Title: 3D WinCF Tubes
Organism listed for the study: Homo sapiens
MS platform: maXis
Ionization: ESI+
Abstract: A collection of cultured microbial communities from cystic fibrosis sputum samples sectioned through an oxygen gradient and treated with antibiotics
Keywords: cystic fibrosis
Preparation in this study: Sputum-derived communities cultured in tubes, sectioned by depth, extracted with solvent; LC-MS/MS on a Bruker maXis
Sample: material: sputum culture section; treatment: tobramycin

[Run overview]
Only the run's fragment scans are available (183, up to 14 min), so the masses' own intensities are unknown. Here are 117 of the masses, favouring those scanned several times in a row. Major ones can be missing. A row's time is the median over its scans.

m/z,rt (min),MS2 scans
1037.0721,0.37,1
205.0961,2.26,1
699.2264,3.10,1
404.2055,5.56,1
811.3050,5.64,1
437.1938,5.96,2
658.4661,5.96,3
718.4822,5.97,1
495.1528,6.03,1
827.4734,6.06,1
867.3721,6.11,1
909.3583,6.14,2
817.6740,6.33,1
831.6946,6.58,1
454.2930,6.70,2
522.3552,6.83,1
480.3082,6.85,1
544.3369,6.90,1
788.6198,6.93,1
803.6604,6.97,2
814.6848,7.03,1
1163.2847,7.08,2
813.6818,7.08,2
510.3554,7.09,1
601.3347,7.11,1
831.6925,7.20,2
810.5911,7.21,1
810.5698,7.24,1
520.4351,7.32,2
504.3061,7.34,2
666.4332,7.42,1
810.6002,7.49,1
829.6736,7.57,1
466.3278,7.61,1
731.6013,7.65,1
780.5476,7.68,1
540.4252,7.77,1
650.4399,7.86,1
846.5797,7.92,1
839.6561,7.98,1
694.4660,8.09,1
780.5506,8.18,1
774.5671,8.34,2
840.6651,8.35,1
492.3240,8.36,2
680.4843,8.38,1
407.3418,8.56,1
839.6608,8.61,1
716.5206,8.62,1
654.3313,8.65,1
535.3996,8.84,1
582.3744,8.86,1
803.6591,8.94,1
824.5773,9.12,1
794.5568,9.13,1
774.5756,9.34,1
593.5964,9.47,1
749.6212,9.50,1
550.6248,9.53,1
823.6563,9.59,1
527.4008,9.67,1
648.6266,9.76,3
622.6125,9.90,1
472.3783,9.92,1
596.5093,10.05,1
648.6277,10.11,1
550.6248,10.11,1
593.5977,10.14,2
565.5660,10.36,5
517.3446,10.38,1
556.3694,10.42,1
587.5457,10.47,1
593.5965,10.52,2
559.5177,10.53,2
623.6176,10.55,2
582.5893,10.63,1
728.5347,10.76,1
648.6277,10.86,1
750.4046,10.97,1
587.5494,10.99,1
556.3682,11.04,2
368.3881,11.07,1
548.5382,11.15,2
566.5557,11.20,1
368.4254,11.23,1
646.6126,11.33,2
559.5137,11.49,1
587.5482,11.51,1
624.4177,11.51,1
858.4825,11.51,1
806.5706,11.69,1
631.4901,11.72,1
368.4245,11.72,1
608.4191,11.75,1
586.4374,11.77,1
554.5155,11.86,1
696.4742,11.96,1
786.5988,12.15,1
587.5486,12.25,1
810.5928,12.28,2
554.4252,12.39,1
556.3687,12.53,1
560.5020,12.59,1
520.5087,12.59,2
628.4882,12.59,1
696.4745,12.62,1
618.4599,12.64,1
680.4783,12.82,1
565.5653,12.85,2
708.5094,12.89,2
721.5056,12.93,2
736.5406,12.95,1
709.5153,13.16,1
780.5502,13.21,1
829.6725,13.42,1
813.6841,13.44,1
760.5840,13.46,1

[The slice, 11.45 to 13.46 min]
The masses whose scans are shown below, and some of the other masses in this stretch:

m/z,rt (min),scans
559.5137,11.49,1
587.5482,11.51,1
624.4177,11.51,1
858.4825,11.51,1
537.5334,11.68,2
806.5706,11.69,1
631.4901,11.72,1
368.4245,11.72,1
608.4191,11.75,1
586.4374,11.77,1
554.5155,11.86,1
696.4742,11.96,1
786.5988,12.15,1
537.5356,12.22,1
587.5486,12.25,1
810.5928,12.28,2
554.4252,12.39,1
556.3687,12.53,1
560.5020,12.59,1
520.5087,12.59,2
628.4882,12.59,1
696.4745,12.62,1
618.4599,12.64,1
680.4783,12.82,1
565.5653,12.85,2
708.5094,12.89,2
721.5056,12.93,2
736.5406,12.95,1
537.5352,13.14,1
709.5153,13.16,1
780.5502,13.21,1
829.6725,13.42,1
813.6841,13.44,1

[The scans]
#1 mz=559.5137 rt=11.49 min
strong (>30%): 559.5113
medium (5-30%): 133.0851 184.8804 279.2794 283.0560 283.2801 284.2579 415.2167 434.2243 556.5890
Tentative composition C34H68N2NaO2+. Another ion of the same compound would help confirm this.

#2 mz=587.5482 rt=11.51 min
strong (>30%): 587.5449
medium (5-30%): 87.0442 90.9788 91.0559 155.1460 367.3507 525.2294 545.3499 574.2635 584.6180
Tentative composition C36H72N2NaO2+. Another ion of the same compound would help confirm this.

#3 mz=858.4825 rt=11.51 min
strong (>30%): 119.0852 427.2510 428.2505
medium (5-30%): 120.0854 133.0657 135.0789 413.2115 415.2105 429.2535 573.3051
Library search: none. No formula scored well. By mass alone: 119.0852 C9H11+.

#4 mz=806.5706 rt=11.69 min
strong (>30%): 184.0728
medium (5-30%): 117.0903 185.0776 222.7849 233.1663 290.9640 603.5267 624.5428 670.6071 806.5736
Likely the lipid PC 38:6 (C46H80NO8P, [M+H]+).
Peak assignments:
- 117.0903 = C6H13O2+
- 806.5736 = C46H81NO8P+ (precursor)

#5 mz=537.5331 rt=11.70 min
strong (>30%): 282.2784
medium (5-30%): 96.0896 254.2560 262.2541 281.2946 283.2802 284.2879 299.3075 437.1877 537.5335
Tentative composition C34H69N2O2+. This scan alone may not settle the call.
Peak assignments:
- 262.2541 = C18H32N+
- 281.2946 = C18H37N2+
- 282.2784 = C18H36NO+
- 537.5335 = C34H69N2O2+ (precursor)
Chance of each structure for C34H68N2O2 [M+H]+:
- 24% N-[2-(hexadecanoylamino)ethyl]hexadecanamide, CCCCCCCCCCCCCCCC(=O)NCCNC(=O)CCCCCCCCCCCCCCC
- 3% 2-hexyl-N-[2-(2-hexyldecanoylamino)ethyl]decanamide, CCCCCCCCC(CCCCCC)C(=O)NCCNC(=O)C(CCCCCC)CCCCCCCC
- 73% none of these

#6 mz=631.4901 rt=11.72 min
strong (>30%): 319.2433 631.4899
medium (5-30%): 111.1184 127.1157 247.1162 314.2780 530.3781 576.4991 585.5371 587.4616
Tentative composition C39H67O6+. This scan alone may not settle the call. Much of the strong signal is not assigned to this ion.

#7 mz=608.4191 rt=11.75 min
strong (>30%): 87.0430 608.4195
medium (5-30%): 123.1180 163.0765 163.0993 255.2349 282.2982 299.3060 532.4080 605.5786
Tentative composition C36H60NNaO3P+. Another ion of the same compound would help confirm this.

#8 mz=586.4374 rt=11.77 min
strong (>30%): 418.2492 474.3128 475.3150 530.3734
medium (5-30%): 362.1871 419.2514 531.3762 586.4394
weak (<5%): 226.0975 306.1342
C36H61NO3P+; most likely C36H60NO3P as [M+H]+. No structure assigned. Likely class: Benzene and substituted derivatives.
Peak assignments:
- 362.1871 = C20H29NO3P+
- 418.2492 = C24H37NO3P+
- 474.3128 = C28H45NO3P+
- 530.3734 = C32H53NO3P+ (C4H8 lost)
- 586.4394 = C36H61NO3P+ (precursor)
Chance of each structure for C36H60NO3P [M+H]+:
- 11% CCCCN(CCCC)P(=O)(Oc1ccc(C(C)(C)C)cc1C(C)(C)C)Oc1ccc(C(C)(C)C)cc1C(C)(C)C (in silico)
- 3% CC(C)(C)c1cc(C(C)(C)C)c(OP(N)(=O)Oc2c(C(C)(C)C)cc(C(C)(C)C)cc2C(C)(C)C)c(C(C)(C)C)c1 (in silico)
- 86% none of these

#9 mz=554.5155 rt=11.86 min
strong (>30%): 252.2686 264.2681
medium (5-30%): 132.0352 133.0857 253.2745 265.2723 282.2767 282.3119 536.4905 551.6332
Likely the lipid Cer 34:1;O3 (C34H67NO4, [M+H]+).
Peak assignments:
- 252.2686 = C17H34N+
- 264.2681 = C18H34N+
- 282.2767 = C18H36NO+

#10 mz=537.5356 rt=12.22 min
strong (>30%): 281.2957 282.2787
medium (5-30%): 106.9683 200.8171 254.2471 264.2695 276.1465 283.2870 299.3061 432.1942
Tentative composition C34H69N2O2+.
Peak assignments:
- 254.2471 = C16H32NO+
- 264.2695 = C18H34N+
- 281.2957 = C18H37N2+
- 282.2787 = C18H36NO+
- 299.3061 = C18H39N2O+
Chance of each structure for C34H68N2O2 [M+H]+:
- 20% N-[2-(hexadecanoylamino)ethyl]hexadecanamide, CCCCCCCCCCCCCCCC(=O)NCCNC(=O)CCCCCCCCCCCCCCC
- 4% 2-hexyl-N-[2-(2-hexyldecanoylamino)ethyl]decanamide, CCCCCCCCC(CCCCCC)C(=O)NCCNC(=O)C(CCCCCC)CCCCCCCC
- 76% none of these

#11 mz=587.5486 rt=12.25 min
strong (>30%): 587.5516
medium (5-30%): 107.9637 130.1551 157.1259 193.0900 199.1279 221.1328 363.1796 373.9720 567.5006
Tentative composition C36H72N2NaO2+. Another ion of the same compound would help confirm this. Much of the strong signal is not assigned to this ion.

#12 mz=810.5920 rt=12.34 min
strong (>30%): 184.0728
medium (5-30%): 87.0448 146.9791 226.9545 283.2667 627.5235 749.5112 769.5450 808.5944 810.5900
Tentative composition C44H86NNaO8P+. Another ion of the same compound would help confirm this.
Peak assignments:
- 87.0448 = C4H7O2+
- 810.5900 = C44H86NNaO8P+ (precursor)

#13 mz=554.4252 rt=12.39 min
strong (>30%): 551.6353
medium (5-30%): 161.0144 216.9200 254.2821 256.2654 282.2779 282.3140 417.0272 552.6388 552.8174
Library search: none. No formula scored well.

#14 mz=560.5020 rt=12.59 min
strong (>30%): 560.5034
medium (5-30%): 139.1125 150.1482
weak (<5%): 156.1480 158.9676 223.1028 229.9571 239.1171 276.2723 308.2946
Composition C34H67NNaO3+; not identified further. Another ion of the same compound would help confirm this.

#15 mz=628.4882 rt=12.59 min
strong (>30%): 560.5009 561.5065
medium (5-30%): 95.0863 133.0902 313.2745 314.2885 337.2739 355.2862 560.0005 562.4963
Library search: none. No formula scored well. By mass alone: 95.0863 C7H11+.

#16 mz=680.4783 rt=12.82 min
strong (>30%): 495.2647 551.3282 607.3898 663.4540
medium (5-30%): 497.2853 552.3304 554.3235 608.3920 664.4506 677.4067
Tentatively Tris(2,4-di-tert-butylphenyl)phosphate, CC(C)(C)c1ccc(OP(=O)(Oc2ccc(C(C)(C)C)cc2C(C)(C)C)Oc2ccc(C(C)(C)C)cc2C(C)(C)C)c(C(C)(C)C)c1 or a related isomer (C42H63O4P, [M+NH4]+).
Peak assignments:
- 495.2647 = C30H40O4P+
- 551.3282 = C34H48O4P+
- 607.3898 = C38H56O4P+ (C4H11N lost)
- 663.4540 = C42H64O4P+ (NH3 lost)
- 664.4506 = C41H63NO4P+ (CH4 lost)
Chance of each structure for C42H63O4P [M+NH4]+:
- 43% Tris(2,4-di-tert-butylphenyl)phosphate, CC(C)(C)c1ccc(OP(=O)(Oc2ccc(C(C)(C)C)cc2C(C)(C)C)Oc2ccc(C(C)(C)C)cc2C(C)(C)C)c(C(C)(C)C)c1
- 57% none of these

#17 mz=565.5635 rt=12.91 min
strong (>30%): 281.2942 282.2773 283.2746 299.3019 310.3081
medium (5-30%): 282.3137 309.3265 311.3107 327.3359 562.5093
Tentative composition C36H73N2O2+. The call may need more than this one scan.

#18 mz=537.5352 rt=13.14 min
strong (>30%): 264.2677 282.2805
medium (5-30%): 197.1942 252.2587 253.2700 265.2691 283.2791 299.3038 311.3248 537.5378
Tentative composition C34H69N2O2+.

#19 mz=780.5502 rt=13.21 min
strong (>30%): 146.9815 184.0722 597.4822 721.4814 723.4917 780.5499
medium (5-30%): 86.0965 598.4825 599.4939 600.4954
Tentative composition C42H80NNaO8P+.
Peak assignments:
- 86.0965 = C5H12N+
- 146.9815 = C2H5NaO4P+
- 721.4814 = C39H71NaO8P+ (C3H9N lost)
- 723.4917 = C39H73NaO8P+ (C3H7N lost)
- 780.5499 = C42H80NNaO8P+ (precursor)

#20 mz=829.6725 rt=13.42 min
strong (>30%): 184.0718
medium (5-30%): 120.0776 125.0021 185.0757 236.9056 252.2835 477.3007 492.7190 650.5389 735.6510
Tentative composition C47H94N2O7P+. This scan alone may not settle the call.

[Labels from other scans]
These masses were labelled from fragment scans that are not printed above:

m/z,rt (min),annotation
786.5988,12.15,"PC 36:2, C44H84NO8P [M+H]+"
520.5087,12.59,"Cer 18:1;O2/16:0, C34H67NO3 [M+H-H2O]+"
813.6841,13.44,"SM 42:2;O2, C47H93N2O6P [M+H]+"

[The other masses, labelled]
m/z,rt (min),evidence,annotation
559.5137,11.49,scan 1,tentatively C34H68N2NaO2+
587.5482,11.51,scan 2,tentatively C36H72N2NaO2+
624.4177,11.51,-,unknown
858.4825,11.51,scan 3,unknown
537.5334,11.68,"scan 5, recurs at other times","tentatively C34H69N2O2+ (perhaps background, or a peak's tail)"
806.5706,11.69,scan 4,"likely PC 38:6, C46H80NO8P [M+H]+"
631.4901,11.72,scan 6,tentatively C39H67O6+ (the spectrum may be mixed)
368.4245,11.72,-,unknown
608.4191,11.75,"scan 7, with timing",probably [M+Na]+ of the molecule that gives 586.4374 (C36H60NO3P)
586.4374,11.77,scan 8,probably C36H60NO3P [M+H]+
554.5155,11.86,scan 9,"likely Cer 34:1;O3, C34H67NO4 [M+H]+"
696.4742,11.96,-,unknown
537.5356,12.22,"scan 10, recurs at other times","tentatively C34H69N2O2+ (perhaps background, or a peak's tail)"
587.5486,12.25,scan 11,tentatively C36H72N2NaO2+ (the spectrum may be mixed)
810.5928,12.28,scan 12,tentatively C44H86NNaO8P+
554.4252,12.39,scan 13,unknown
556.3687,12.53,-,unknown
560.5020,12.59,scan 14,probably C34H67NNaO3+
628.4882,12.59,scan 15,unknown
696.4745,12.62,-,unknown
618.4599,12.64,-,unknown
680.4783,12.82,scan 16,"tentatively Tris(2,4-di-tert-butylphenyl)phosphate or an isomer, C42H63O4P [M+NH4]+, usually a lab contaminant"
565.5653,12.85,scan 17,tentatively C36H73N2O2+
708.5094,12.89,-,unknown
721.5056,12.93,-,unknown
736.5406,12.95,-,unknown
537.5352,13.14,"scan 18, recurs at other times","tentatively C34H69N2O2+ (perhaps background, or a peak's tail)"
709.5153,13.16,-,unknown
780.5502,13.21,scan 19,tentatively C42H80NNaO8P+
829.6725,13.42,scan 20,tentatively C47H94N2O7P+

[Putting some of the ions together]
- At 11.77 min, 2 masses probably come from one molecule, C36H60NO3P: 586.4374 [M+H]+ and 608.4191 [M+Na]+.